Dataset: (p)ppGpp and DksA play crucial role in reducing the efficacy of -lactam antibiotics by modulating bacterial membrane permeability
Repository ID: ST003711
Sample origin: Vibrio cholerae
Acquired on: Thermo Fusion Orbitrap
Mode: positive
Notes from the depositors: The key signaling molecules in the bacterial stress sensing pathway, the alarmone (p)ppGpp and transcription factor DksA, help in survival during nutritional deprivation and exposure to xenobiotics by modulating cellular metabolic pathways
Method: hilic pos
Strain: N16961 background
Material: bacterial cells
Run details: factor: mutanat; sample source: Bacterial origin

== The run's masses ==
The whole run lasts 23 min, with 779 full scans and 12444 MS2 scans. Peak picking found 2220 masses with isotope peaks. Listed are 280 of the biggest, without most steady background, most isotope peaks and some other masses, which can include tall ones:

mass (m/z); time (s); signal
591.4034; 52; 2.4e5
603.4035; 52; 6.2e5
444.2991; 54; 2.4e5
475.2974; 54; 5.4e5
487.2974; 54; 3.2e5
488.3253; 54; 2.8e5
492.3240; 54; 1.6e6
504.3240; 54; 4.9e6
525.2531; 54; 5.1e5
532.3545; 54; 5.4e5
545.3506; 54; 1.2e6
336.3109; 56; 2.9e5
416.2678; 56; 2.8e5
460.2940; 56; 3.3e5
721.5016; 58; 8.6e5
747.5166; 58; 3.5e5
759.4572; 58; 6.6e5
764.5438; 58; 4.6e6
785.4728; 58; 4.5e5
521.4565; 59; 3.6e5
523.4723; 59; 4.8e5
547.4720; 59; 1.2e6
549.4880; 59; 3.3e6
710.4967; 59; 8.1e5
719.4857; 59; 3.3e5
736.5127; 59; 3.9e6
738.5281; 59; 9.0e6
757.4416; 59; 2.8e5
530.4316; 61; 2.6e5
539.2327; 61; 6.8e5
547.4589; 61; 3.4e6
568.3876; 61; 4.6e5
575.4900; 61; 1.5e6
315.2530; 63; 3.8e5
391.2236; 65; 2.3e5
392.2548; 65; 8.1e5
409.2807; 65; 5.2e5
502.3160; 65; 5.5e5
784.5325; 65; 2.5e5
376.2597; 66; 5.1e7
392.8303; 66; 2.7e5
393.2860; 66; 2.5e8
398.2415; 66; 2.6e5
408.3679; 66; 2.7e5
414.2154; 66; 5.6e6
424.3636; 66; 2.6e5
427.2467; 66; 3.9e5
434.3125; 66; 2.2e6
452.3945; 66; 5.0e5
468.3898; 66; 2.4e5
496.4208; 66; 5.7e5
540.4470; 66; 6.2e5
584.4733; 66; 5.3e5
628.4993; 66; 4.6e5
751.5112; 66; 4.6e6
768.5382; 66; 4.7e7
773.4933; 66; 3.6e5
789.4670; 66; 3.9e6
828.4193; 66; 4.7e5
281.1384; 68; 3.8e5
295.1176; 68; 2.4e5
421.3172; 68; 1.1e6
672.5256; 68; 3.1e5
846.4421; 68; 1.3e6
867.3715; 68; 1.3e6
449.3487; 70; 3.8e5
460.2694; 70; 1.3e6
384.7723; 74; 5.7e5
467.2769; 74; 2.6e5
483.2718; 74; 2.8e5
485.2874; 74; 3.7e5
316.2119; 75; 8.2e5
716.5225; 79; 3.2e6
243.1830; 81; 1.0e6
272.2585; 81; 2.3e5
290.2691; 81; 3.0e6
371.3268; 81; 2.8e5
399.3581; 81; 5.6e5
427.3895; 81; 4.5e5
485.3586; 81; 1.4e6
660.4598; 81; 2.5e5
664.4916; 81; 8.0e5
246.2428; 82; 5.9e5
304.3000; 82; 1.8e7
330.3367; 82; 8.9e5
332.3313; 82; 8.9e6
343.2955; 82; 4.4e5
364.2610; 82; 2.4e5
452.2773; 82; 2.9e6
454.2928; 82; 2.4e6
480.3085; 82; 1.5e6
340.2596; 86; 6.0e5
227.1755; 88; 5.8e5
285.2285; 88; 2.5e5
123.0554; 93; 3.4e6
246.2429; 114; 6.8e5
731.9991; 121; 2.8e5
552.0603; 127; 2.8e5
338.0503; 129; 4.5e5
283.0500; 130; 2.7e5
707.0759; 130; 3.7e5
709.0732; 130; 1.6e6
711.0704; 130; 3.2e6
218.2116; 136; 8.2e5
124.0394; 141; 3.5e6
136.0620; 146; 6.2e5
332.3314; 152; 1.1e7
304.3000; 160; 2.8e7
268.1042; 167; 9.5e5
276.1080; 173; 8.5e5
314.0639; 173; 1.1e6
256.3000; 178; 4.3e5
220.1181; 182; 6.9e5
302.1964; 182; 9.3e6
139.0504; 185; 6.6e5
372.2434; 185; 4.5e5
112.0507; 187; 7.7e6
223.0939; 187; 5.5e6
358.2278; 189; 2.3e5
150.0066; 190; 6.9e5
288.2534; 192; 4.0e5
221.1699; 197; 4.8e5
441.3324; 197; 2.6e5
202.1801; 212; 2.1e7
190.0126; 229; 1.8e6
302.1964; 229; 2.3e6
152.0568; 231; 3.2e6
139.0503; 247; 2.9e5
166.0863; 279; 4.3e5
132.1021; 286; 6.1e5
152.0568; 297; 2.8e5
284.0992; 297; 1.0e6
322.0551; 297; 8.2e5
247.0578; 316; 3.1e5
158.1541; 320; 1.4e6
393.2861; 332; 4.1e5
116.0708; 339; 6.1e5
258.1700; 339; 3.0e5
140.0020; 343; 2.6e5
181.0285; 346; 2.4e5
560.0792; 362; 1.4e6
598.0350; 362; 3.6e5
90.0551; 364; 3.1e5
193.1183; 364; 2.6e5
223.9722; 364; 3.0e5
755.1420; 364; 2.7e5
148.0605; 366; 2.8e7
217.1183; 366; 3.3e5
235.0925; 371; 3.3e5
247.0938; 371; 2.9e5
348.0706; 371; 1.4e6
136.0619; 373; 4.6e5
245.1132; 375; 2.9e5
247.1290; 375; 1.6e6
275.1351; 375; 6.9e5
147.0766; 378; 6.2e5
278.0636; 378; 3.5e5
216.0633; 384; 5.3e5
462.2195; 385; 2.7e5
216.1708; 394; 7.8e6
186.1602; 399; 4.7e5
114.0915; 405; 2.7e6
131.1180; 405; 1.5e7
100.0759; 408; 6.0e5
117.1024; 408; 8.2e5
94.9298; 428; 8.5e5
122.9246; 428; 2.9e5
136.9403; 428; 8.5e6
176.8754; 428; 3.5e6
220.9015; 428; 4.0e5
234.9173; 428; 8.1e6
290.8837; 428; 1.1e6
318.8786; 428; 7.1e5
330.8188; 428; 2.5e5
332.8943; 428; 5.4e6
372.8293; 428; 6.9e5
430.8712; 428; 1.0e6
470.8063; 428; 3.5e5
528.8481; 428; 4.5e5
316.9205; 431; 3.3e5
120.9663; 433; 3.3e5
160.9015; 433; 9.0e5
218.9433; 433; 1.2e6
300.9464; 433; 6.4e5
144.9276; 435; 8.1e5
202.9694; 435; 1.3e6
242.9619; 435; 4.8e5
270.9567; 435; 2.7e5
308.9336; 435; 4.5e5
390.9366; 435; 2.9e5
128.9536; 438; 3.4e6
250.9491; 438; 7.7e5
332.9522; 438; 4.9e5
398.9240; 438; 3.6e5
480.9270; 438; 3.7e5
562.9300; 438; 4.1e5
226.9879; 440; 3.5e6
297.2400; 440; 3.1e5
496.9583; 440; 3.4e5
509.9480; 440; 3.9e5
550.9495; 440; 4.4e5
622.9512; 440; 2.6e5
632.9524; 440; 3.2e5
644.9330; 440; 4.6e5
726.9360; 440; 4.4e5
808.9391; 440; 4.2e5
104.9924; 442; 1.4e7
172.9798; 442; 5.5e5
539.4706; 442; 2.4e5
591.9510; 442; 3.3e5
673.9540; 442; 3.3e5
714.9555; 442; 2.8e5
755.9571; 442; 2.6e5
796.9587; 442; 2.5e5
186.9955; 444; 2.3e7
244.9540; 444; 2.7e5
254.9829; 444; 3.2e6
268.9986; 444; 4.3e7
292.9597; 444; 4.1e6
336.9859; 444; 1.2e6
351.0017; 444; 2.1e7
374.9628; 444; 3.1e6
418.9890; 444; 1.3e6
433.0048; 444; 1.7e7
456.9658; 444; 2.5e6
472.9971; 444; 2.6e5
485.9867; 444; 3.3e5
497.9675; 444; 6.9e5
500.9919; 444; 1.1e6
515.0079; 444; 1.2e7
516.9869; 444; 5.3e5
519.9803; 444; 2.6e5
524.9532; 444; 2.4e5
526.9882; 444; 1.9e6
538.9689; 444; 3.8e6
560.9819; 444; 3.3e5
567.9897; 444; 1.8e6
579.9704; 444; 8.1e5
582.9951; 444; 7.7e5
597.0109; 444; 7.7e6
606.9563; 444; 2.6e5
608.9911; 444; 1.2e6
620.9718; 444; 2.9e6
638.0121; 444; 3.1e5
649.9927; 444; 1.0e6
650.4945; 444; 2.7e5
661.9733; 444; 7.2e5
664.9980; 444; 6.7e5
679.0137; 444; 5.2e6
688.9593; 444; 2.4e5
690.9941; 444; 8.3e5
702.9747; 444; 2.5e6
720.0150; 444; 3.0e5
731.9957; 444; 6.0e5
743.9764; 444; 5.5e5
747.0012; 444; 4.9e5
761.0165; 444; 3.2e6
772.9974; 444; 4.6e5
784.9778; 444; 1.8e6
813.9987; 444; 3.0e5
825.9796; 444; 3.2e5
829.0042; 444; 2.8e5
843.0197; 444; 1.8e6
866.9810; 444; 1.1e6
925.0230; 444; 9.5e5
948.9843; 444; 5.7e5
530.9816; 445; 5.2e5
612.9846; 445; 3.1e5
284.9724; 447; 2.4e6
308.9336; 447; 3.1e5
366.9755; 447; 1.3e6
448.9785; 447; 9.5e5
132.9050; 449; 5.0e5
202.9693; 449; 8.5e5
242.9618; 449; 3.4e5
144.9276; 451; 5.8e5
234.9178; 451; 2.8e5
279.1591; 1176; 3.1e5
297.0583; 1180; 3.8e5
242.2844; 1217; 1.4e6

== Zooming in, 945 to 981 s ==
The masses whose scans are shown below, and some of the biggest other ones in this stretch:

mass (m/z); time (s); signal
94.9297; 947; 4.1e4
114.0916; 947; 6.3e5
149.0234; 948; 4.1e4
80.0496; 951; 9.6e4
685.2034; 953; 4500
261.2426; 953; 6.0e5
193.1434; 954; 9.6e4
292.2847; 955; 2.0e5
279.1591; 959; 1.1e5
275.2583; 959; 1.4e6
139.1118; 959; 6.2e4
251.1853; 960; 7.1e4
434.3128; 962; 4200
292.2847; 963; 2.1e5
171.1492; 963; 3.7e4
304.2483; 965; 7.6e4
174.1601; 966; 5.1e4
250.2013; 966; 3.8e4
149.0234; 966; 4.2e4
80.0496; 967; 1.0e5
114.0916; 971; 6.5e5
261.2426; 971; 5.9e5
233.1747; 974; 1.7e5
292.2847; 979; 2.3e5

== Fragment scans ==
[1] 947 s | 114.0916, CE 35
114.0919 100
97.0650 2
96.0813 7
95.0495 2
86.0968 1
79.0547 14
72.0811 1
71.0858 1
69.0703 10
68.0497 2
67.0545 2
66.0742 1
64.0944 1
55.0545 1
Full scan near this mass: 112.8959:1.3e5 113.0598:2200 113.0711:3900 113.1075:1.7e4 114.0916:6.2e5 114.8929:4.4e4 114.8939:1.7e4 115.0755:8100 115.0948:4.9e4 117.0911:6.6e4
The ion is C6H12NO+.
Peak assignments:
55.0545 = C4H7+ loss of C2H5NO
67.0545 = C5H7+ loss of CH5NO
68.0497 = C4H6N+ loss of C2H6O
69.0703 = C5H9+ loss of CH3NO
71.0858 = C5H11+ loss of HNCO
72.0811 = C4H10N+ loss of C2H2O
79.0547 = C6H7+ loss of H2O + NH3
86.0968 = C5H12N+ loss of CO
96.0813 = C6H10N+ loss of H2O
97.0650 = C6H9O+ loss of NH3
114.0919 = C6H12NO+ precursor

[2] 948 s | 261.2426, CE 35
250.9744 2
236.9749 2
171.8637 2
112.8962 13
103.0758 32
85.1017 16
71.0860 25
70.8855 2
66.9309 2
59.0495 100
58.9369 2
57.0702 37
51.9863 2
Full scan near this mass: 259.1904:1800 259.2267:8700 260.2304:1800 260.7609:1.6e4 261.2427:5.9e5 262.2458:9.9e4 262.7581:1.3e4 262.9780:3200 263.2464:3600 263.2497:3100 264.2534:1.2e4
Likely formula C15H32O3 ([M+H]+, ion C15H33O3+). Class: Organooxygen compounds.
Structure candidates for C15H32O3 [M+H]+, most likely first:
1-[2-(2-methoxyethoxy)ethoxy]decane, CCCCCCCCCCOCCOCCOC, p=0.45
not listed, p=0.55
Peak assignments:
57.0702 = C4H9+
59.0495 = C3H7O+
71.0860 = C5H11+
85.1017 = C6H13+
103.0758 = C5H11O2+

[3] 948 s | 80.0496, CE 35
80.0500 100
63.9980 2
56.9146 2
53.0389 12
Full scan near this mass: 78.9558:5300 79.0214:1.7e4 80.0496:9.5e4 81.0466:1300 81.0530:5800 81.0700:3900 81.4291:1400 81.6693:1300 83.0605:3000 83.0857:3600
The ion is C5H6N+. Possibly formed in the source.
Peak assignments:
53.0389 = C4H5+ loss of HCN
80.0500 = C5H6N+ precursor

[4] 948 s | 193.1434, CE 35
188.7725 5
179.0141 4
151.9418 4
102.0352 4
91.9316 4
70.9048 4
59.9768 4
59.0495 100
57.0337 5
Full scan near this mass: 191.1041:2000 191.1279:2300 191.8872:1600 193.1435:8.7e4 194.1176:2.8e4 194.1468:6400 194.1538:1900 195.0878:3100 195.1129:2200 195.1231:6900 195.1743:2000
The ion is C9H21O4+.
Structure candidates for C9H20O4 [M+H]+, most likely first:
2-[2-(2-hydroxypropoxy)propoxy]propan-1-ol, CC(O)COC(C)COC(C)CO, p=0.26
3-[3-(3-hydroxypropoxy)propoxy]propan-1-ol, OCCCOCCCOCCCO, p=0.10
CC(CO)OCCCOCCCO (in silico), p=0.04
not listed, p=0.60
Peak assignments:
57.0337 = C3H5O+
59.0495 = C3H7O+

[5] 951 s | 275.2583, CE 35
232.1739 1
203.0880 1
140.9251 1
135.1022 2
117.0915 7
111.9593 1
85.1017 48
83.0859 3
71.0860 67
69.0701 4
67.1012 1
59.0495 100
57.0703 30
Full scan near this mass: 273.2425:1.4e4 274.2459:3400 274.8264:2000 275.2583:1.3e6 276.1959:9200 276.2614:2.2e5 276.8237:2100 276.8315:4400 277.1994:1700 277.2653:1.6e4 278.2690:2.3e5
Likely formula C16H34O3 ([M+H]+, ion C16H35O3+).
Structure candidates for C16H34O3 [M+H]+, most likely first:
1-(1-decoxypropan-2-yloxy)propan-2-ol, CCCCCCCCCCOCC(C)OCC(C)O, p=0.11
CC(C)CCCC(C)CCOCC(C)OCC(C)O (in silico), p=0.08
not listed, p=0.81
Peak assignments:
57.0703 = C4H9+
59.0495 = C3H7O+
69.0701 = C5H9+
71.0860 = C5H11+
85.1017 = C6H13+
117.0915 = C6H13O2+

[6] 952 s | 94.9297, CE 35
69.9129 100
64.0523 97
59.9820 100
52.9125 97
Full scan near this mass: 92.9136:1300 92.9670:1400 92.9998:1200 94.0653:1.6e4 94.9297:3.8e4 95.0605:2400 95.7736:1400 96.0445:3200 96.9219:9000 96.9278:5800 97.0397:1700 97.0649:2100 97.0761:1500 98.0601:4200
Reads as inorganic or metal-containing ion.

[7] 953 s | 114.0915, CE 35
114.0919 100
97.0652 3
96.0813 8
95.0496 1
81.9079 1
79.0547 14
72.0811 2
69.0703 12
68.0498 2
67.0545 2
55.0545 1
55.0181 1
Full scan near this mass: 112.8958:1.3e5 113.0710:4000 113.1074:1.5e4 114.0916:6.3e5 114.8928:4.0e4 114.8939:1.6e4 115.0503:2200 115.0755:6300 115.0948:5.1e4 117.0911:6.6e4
The ion is C6H12NO+.
Peak assignments:
55.0181 = C3H3O+ loss of C3H9N
55.0545 = C4H7+ loss of C2H5NO
67.0545 = C5H7+ loss of CH5NO
68.0498 = C4H6N+ loss of C2H6O
69.0703 = C5H9+ loss of CH3NO
72.0811 = C4H10N+ loss of C2H2O
79.0547 = C6H7+ loss of H2O + NH3
96.0813 = C6H10N+ loss of H2O
97.0652 = C6H9O+ loss of NH3
114.0919 = C6H12NO+ precursor

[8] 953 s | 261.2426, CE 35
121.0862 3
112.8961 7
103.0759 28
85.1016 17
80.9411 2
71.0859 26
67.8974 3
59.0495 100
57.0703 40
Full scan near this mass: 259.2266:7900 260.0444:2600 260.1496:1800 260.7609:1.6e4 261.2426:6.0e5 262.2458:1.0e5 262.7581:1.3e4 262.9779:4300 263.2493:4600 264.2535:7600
Likely formula C15H32O3 ([M+H]+, ion C15H33O3+). Class: Organooxygen compounds.
Structure candidates for C15H32O3 [M+H]+, most likely first:
1-[2-(2-methoxyethoxy)ethoxy]decane, CCCCCCCCCCOCCOCCOC, p=0.45
not listed, p=0.55
Peak assignments:
57.0703 = C4H9+
59.0495 = C3H7O+
71.0859 = C5H11+
85.1016 = C6H13+
103.0759 = C5H11O2+

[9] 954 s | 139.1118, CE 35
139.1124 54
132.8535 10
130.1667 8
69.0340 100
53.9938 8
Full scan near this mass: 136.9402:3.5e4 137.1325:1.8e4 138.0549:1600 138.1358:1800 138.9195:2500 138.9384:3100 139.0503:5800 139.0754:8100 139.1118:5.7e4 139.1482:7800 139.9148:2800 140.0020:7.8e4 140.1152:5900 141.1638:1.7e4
The ion is C9H15O+.
Structure candidates for C9H14O [M+H]+, most likely first:
Isophorone, CC1=CC(=O)CC(C)(C)C1, p=0.37
not listed, p=0.63
Peak assignments:
69.0340 = C4H5O+ loss of C5H10
139.1124 = C9H15O+ precursor

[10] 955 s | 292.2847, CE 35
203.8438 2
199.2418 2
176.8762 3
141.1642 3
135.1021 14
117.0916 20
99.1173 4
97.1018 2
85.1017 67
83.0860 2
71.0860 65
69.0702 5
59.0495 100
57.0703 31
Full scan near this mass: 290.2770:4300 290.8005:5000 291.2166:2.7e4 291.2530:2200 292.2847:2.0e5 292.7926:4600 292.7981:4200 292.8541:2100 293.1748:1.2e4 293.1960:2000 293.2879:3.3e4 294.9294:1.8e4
Likely formula C16H34O3 ([M+NH4]+, ion C16H38NO3+).
Peak assignments:
57.0703 = C4H9+
59.0495 = C3H7O+
69.0702 = C5H9+
71.0860 = C5H11+
85.1017 = C6H13+
117.0916 = C6H13O2+
135.1021 = C6H15O3+

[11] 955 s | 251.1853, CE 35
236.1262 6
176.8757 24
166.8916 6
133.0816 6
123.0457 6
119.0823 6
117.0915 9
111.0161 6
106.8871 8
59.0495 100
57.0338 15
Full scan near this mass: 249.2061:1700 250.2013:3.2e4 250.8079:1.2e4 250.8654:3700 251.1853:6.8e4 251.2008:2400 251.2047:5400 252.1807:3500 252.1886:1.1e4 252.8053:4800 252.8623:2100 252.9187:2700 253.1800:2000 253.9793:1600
The ion is C12H27O5+. This ion alone may not settle the call.
Peak assignments:
57.0338 = C3H5O+
59.0495 = C3H7O+
117.0915 = C6H13O2+

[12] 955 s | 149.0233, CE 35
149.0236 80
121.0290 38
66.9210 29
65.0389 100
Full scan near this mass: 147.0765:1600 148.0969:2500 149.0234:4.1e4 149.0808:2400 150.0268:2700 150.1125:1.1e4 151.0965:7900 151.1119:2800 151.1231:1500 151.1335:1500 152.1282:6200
The ion is C8H5O3+.
Peak assignments:
65.0389 = C5H5+ loss of C3O3
121.0290 = C7H5O2+ loss of CO
149.0236 = C8H5O3+ precursor

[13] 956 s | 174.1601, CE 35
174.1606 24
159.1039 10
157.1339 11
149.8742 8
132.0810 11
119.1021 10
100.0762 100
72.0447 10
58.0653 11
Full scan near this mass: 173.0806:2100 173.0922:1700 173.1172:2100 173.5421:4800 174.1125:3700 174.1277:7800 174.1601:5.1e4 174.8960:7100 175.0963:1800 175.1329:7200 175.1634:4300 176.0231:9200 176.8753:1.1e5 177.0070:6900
Likely formula C8H19N3O ([M+H]+, ion C8H20N3O+). Class: Carboxylic acids and derivatives.
Structure candidates for C8H19N3O [M+H]+, most likely first:
N-[3-(3-aminopropylamino)propyl]acetamide, CC(=O)NCCCNCCCN, p=0.62
not listed, p=0.38
Peak assignments:
58.0653 = C3H8N+
72.0447 = C3H6NO+
100.0762 = C5H10NO+ loss of C3H10N2
157.1339 = C8H17N2O+ loss of NH3
174.1606 = C8H20N3O+ precursor

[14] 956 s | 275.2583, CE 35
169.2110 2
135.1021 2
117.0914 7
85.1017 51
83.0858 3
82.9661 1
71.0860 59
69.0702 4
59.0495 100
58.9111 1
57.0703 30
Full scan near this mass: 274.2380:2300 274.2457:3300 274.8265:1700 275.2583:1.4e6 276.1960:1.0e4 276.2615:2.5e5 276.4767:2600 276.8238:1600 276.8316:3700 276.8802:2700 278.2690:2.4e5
Likely formula C16H34O3 ([M+H]+, ion C16H35O3+).
Structure candidates for C16H34O3 [M+H]+, most likely first:
1-(1-decoxypropan-2-yloxy)propan-2-ol, CCCCCCCCCCOCC(C)OCC(C)O, p=0.11
CC(C)CCCC(C)CCOCC(C)OCC(C)O (in silico), p=0.08
not listed, p=0.81
Peak assignments:
57.0703 = C4H9+
59.0495 = C3H7O+
71.0860 = C5H11+
85.1017 = C6H13+
117.0914 = C6H13O2+

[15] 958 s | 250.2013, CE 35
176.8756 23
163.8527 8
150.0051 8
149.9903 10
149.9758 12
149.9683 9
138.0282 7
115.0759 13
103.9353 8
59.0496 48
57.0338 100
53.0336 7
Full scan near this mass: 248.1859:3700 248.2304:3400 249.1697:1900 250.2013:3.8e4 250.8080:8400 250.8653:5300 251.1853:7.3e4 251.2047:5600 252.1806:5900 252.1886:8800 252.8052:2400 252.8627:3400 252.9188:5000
The ion is C12H28NO4+. This ion alone may not settle the call.
Peak assignments:
57.0338 = C3H5O+
59.0496 = C3H7O+
115.0759 = C6H11O2+

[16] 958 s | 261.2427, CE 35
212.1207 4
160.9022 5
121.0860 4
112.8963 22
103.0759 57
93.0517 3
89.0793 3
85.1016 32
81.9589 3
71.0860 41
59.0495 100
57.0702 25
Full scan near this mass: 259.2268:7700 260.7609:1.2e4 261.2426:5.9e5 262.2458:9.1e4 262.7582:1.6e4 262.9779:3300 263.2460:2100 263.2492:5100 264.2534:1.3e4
Likely formula C15H32O3 ([M+H]+, ion C15H33O3+). Class: Organooxygen compounds.
Structure candidates for C15H32O3 [M+H]+, most likely first:
1-[2-(2-methoxyethoxy)ethoxy]decane, CCCCCCCCCCOCCOCCOC, p=0.45
not listed, p=0.55
Peak assignments:
57.0702 = C4H9+
59.0495 = C3H7O+
71.0860 = C5H11+
85.1016 = C6H13+
103.0759 = C5H11O2+
121.0860 = C5H13O3+

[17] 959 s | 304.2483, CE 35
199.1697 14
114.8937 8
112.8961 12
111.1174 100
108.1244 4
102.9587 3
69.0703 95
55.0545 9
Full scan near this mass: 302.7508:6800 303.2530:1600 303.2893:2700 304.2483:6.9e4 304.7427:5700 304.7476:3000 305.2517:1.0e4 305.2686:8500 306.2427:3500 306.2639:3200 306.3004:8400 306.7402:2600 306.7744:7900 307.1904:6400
C16H30O4, seen as [M+NH4]+; assigned to 2,2,4-Trimethyl-1,3-pentadienol diisobutyrate, CC(C)C(=O)OCC(C)(C)C(OC(=O)C(C)C)C(C)C. Class: Carboxylic acids and derivatives.
Structure candidates for C16H30O4 [M+NH4]+, most likely first:
2,2,4-Trimethyl-1,3-pentadienol diisobutyrate, CC(C)C(=O)OCC(C)(C)C(OC(=O)C(C)C)C(C)C, p=0.91
not listed, p=0.09
Peak assignments:
55.0545 = C4H7+
69.0703 = C5H9+
111.1174 = C8H15+
199.1697 = C12H23O2+

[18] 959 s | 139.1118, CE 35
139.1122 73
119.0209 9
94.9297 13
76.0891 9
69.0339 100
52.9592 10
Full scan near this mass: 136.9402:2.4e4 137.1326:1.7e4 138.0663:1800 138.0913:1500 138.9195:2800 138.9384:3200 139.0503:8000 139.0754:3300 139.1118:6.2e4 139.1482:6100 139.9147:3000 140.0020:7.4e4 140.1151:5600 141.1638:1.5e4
The ion is C9H15O+.
Structure candidates for C9H14O [M+H]+, most likely first:
Isophorone, CC1=CC(=O)CC(C)(C)C1, p=0.08
Nona-2,5-dien-4-one, CC=CC(=O)C=CCCC, p=0.03
not listed, p=0.89
Peak assignments:
69.0339 = C4H5O+ loss of C5H10
139.1122 = C9H15O+ precursor

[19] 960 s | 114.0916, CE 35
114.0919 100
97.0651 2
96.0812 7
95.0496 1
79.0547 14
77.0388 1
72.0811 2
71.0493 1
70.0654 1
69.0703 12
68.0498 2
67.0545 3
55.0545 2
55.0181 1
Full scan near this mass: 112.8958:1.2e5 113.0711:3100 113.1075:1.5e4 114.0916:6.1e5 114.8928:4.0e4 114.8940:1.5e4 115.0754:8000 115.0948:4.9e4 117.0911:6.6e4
The ion is C6H12NO+.
Peak assignments:
55.0181 = C3H3O+ loss of C3H9N
55.0545 = C4H7+ loss of C2H5NO
67.0545 = C5H7+ loss of CH5NO
68.0498 = C4H6N+ loss of C2H6O
69.0703 = C5H9+ loss of CH3NO
70.0654 = C4H8N+ loss of C2H4O
71.0493 = C4H7O+ loss of C2H5N
72.0811 = C4H10N+ loss of C2H2O
79.0547 = C6H7+ loss of H2O + NH3
96.0812 = C6H10N+ loss of H2O
97.0651 = C6H9O+ loss of NH3
114.0919 = C6H12NO+ precursor

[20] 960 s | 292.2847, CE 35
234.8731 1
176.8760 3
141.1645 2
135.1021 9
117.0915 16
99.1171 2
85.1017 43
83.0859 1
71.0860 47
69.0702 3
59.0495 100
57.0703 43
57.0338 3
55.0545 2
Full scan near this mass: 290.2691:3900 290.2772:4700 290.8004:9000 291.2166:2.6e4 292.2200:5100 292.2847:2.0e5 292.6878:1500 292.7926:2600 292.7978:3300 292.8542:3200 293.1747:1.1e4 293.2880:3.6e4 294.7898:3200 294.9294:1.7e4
Likely formula C16H34O3 ([M+NH4]+, ion C16H38NO3+).
Peak assignments:
57.0703 = C4H9+
59.0495 = C3H7O+
71.0860 = C5H11+
85.1017 = C6H13+
117.0915 = C6H13O2+
135.1021 = C6H15O3+

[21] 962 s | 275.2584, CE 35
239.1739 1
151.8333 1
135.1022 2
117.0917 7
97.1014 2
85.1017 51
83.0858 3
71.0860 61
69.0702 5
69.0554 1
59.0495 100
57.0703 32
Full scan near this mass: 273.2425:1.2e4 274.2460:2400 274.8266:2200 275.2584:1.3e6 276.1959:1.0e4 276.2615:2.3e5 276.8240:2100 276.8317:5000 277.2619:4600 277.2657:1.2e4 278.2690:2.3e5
Likely formula C16H34O3 ([M+H]+, ion C16H35O3+).
Structure candidates for C16H34O3 [M+H]+, most likely first:
1-(1-decoxypropan-2-yloxy)propan-2-ol, CCCCCCCCCCOCC(C)OCC(C)O, p=0.11
CC(C)CCCC(C)CCOCC(C)OCC(C)O (in silico), p=0.08
not listed, p=0.81
Peak assignments:
57.0703 = C4H9+
59.0495 = C3H7O+
69.0702 = C5H9+
71.0860 = C5H11+
85.1017 = C6H13+
117.0917 = C6H13O2+

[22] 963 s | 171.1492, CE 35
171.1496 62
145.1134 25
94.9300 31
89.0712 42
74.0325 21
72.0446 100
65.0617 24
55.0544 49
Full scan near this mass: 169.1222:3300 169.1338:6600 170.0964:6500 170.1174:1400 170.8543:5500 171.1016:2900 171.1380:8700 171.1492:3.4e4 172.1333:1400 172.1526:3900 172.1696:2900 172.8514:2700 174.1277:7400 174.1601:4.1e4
Likely formula C9H18N2O ([M+H]+, ion C9H19N2O+).
Structure candidates for C9H18N2O [M+H]+, most likely first:
3-Cyclohexyl-1,1-dimethylurea, CN(C)C(=O)NC1CCCCC1, p=0.32
N,N,4,4,6-pentamethyl-5,6-dihydro-1,3-oxazin-2-amine, CC1CC(C)(C)N=C(N(C)C)O1, p=0.04
not listed, p=0.64
Peak assignments:
55.0544 = C4H7+
72.0446 = C3H6NO+ loss of C6H13N
89.0712 = C3H9N2O+ loss of C6H10
171.1496 = C9H19N2O+ precursor

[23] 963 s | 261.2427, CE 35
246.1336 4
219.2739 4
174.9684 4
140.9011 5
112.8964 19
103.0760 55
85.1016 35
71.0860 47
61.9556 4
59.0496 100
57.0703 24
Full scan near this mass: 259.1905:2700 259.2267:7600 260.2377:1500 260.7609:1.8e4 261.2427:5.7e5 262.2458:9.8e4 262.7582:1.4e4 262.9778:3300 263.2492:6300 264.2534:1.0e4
Likely formula C15H32O3 ([M+H]+, ion C15H33O3+). Class: Organooxygen compounds.
Structure candidates for C15H32O3 [M+H]+, most likely first:
1-[2-(2-methoxyethoxy)ethoxy]decane, CCCCCCCCCCOCCOCCOC, p=0.45
not listed, p=0.55
Peak assignments:
57.0703 = C4H9+
59.0496 = C3H7O+
71.0860 = C5H11+
85.1016 = C6H13+
103.0760 = C5H11O2+

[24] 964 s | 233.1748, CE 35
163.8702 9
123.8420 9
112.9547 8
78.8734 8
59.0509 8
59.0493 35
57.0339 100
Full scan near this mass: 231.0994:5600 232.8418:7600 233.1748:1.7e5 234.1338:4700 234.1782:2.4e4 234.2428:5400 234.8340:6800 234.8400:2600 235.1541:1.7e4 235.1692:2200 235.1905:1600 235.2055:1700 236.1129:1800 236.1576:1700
The ion is C12H25O4+.
Structure candidates, most likely first:
C=CCOCC(C)OCC(C)OCC(C)O as [M+H]+, p=0.15
Tetrapropylene glycol, CC(O)COC(C)COC(C)COC(C)CO as [M+H-H2O]+, p=0.05
not listed, p=0.80
Peak assignments:
57.0339 = C3H5O+
59.0493 = C3H7O+

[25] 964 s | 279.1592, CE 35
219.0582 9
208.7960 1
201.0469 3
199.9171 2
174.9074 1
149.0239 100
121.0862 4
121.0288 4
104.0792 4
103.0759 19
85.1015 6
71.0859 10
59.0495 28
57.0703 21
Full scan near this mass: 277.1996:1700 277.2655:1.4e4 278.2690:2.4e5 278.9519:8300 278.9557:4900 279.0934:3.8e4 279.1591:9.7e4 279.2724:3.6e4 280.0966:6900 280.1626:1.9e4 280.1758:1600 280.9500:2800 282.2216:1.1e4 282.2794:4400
Likely formula C16H22O4 ([M+H]+, ion C16H23O4+). Class: Benzene and substituted derivatives.
Peak assignments:
57.0703 = C4H9+
59.0495 = C3H7O+
71.0859 = C5H11+
85.1015 = C6H13+
103.0759 = C5H11O2+
149.0239 = C8H5O3+

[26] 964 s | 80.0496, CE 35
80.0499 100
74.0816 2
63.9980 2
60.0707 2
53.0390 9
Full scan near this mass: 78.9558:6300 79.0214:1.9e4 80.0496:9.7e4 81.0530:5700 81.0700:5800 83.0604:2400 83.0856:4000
The ion is C5H6N+. Possibly formed in the source.
Peak assignments:
53.0390 = C4H5+ loss of HCN
80.0499 = C5H6N+ precursor

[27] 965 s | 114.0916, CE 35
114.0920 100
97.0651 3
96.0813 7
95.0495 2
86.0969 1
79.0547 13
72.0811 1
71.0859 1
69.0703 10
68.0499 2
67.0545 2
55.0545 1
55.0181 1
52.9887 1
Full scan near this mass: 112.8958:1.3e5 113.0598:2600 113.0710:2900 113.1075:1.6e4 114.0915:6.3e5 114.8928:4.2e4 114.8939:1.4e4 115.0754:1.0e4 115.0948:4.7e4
The ion is C6H12NO+.
Peak assignments:
55.0181 = C3H3O+ loss of C3H9N
55.0545 = C4H7+ loss of C2H5NO
67.0545 = C5H7+ loss of CH5NO
68.0499 = C4H6N+ loss of C2H6O
69.0703 = C5H9+ loss of CH3NO
71.0859 = C5H11+ loss of HNCO
72.0811 = C4H10N+ loss of C2H2O
79.0547 = C6H7+ loss of H2O + NH3
86.0969 = C5H12N+ loss of CO
96.0813 = C6H10N+ loss of H2O
97.0651 = C6H9O+ loss of NH3
114.0920 = C6H12NO+ precursor

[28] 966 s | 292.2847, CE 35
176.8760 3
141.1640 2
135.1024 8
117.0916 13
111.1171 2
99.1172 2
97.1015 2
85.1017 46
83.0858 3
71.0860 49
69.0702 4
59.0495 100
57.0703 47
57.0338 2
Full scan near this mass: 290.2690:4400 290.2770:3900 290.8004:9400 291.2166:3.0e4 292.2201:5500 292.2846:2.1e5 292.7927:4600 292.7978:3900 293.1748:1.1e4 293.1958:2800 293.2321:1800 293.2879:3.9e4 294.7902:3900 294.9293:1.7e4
Likely formula C16H34O3 ([M+NH4]+, ion C16H38NO3+).
Peak assignments:
57.0703 = C4H9+
59.0495 = C3H7O+
71.0860 = C5H11+
85.1017 = C6H13+
117.0916 = C6H13O2+
135.1024 = C6H15O3+

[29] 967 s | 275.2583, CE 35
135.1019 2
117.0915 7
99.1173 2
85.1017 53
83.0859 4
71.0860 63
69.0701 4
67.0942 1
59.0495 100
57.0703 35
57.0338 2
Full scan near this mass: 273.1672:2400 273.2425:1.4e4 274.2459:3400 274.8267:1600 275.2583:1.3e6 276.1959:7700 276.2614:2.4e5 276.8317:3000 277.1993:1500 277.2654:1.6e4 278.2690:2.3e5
Likely formula C16H34O3 ([M+H]+, ion C16H35O3+).
Structure candidates for C16H34O3 [M+H]+, most likely first:
1-(1-decoxypropan-2-yloxy)propan-2-ol, CCCCCCCCCCOCC(C)OCC(C)O, p=0.11
CC(C)CCCC(C)CCOCC(C)OCC(C)O (in silico), p=0.08
not listed, p=0.81
Peak assignments:
57.0703 = C4H9+
59.0495 = C3H7O+
69.0701 = C5H9+
71.0860 = C5H11+
85.1017 = C6H13+
117.0915 = C6H13O2+

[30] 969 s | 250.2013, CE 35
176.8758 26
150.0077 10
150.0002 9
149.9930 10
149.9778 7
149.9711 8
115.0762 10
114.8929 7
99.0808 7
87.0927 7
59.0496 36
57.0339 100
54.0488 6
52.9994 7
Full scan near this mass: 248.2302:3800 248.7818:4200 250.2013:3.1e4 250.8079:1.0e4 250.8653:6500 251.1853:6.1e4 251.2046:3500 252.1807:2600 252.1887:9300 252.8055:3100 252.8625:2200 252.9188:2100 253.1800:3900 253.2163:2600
The ion is C12H28NO4+. This ion alone may not settle the call.
Peak assignments:
57.0339 = C3H5O+
59.0496 = C3H7O+
99.0808 = C6H11O+
115.0762 = C6H11O2+

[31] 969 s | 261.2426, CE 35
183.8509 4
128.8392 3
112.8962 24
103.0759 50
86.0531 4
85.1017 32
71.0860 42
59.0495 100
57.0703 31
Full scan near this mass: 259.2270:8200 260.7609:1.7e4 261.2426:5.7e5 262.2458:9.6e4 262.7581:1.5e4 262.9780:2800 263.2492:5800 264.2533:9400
Likely formula C15H32O3 ([M+H]+, ion C15H33O3+).
Structure candidates for C15H32O3 [M+H]+, most likely first:
1-[2-(2-methoxyethoxy)ethoxy]decane, CCCCCCCCCCOCCOCCOC, p=0.45
not listed, p=0.55
Peak assignments:
57.0703 = C4H9+
59.0495 = C3H7O+
71.0860 = C5H11+
85.1017 = C6H13+
103.0759 = C5H11O2+

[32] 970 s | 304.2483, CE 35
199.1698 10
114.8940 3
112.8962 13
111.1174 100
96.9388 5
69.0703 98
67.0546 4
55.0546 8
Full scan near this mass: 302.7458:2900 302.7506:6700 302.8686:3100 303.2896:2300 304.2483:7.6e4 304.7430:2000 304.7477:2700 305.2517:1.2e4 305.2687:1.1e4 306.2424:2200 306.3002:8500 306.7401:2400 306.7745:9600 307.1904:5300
The ion is C16H34NO4+. Class: Carboxylic acids and derivatives.
Peak assignments:
55.0546 = C4H7+
69.0703 = C5H9+
111.1174 = C8H15+
199.1698 = C12H23O2+

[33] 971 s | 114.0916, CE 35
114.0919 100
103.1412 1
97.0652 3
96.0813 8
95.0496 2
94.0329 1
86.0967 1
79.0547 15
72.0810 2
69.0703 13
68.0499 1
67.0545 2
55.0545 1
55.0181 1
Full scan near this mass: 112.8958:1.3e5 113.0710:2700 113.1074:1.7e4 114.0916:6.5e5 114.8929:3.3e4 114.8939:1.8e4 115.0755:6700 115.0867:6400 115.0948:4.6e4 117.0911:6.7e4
The ion is C6H12NO+.
Peak assignments:
55.0181 = C3H3O+ loss of C3H9N
55.0545 = C4H7+ loss of C2H5NO
67.0545 = C5H7+ loss of CH5NO
68.0499 = C4H6N+ loss of C2H6O
69.0703 = C5H9+ loss of CH3NO
72.0810 = C4H10N+ loss of C2H2O
79.0547 = C6H7+ loss of H2O + NH3
86.0967 = C5H12N+ loss of CO
96.0813 = C6H10N+ loss of H2O
97.0652 = C6H9O+ loss of NH3
114.0919 = C6H12NO+ precursor

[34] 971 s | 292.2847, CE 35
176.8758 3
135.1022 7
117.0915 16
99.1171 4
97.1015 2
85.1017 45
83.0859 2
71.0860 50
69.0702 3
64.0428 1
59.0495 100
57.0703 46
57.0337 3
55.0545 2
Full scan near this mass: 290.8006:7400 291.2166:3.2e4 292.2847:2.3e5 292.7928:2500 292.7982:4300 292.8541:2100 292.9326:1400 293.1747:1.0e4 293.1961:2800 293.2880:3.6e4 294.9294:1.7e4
Likely formula C16H34O3 ([M+NH4]+, ion C16H38NO3+).
Peak assignments:
57.0703 = C4H9+
59.0495 = C3H7O+
71.0860 = C5H11+
85.1017 = C6H13+
99.1171 = C7H15+
117.0915 = C6H13O2+
135.1022 = C6H15O3+

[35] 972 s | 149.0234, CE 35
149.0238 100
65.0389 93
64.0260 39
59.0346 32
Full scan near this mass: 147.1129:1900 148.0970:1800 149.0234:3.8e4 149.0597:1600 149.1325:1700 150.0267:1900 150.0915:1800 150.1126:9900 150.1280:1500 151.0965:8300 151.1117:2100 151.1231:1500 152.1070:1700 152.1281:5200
The ion is C8H5O3+. Possibly formed in the source.
Peak assignments:
65.0389 = C5H5+ loss of C3O3
149.0238 = C8H5O3+ precursor

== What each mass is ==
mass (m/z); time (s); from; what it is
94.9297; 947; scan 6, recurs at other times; probably an inorganic or metal-containing ion (perhaps background, or a peak's tail)
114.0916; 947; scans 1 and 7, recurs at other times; C6H12NO+ (perhaps background, or a peak's tail)
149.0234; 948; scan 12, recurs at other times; C8H5O3+ (perhaps background, or a peak's tail)
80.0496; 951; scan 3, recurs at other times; C5H6N+ (perhaps background, or a peak's tail)
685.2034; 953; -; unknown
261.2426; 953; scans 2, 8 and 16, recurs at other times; probably C15H32O3 [M+H]+ (perhaps background, or a peak's tail)
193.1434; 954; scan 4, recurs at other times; C9H21O4+ (perhaps background, or a peak's tail)
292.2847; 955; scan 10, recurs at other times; probably C16H34O3 [M+NH4]+ (perhaps background, or a peak's tail)
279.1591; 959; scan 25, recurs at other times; probably C16H22O4 [M+H]+ (perhaps background, or a peak's tail)
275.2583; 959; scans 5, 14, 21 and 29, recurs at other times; probably C16H34O3 [M+H]+ (perhaps background, or a peak's tail)
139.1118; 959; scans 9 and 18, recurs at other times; C9H15O+ (perhaps background, or a peak's tail)
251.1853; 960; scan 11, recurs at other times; probably C12H27O5+ (perhaps background, or a peak's tail)
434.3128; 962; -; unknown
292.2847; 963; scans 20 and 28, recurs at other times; probably C16H34O3 [M+NH4]+ (perhaps background, or a peak's tail)
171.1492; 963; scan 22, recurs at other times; probably C9H18N2O [M+H]+ (perhaps background, or a peak's tail)
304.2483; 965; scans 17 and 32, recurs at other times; 2,2,4-Trimethyl-1,3-pentadienol diisobutyrate, C16H30O4 [M+NH4]+, usually a lab contaminant (perhaps background, or a peak's tail)
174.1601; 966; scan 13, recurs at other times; probably C8H19N3O [M+H]+ (perhaps background, or a peak's tail)
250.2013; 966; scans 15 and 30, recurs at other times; probably C12H28NO4+ (perhaps background, or a peak's tail)
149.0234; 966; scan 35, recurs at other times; C8H5O3+ (perhaps background, or a peak's tail)
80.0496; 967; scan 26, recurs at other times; C5H6N+ (perhaps background, or a peak's tail)
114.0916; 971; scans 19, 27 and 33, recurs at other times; C6H12NO+ (perhaps background, or a peak's tail)
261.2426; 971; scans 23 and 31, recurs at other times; probably C15H32O3 [M+H]+ (perhaps background, or a peak's tail)
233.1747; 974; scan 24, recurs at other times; C12H25O4+ (perhaps background, or a peak's tail)
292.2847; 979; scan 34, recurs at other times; probably C16H34O3 [M+NH4]+ (perhaps background, or a peak's tail)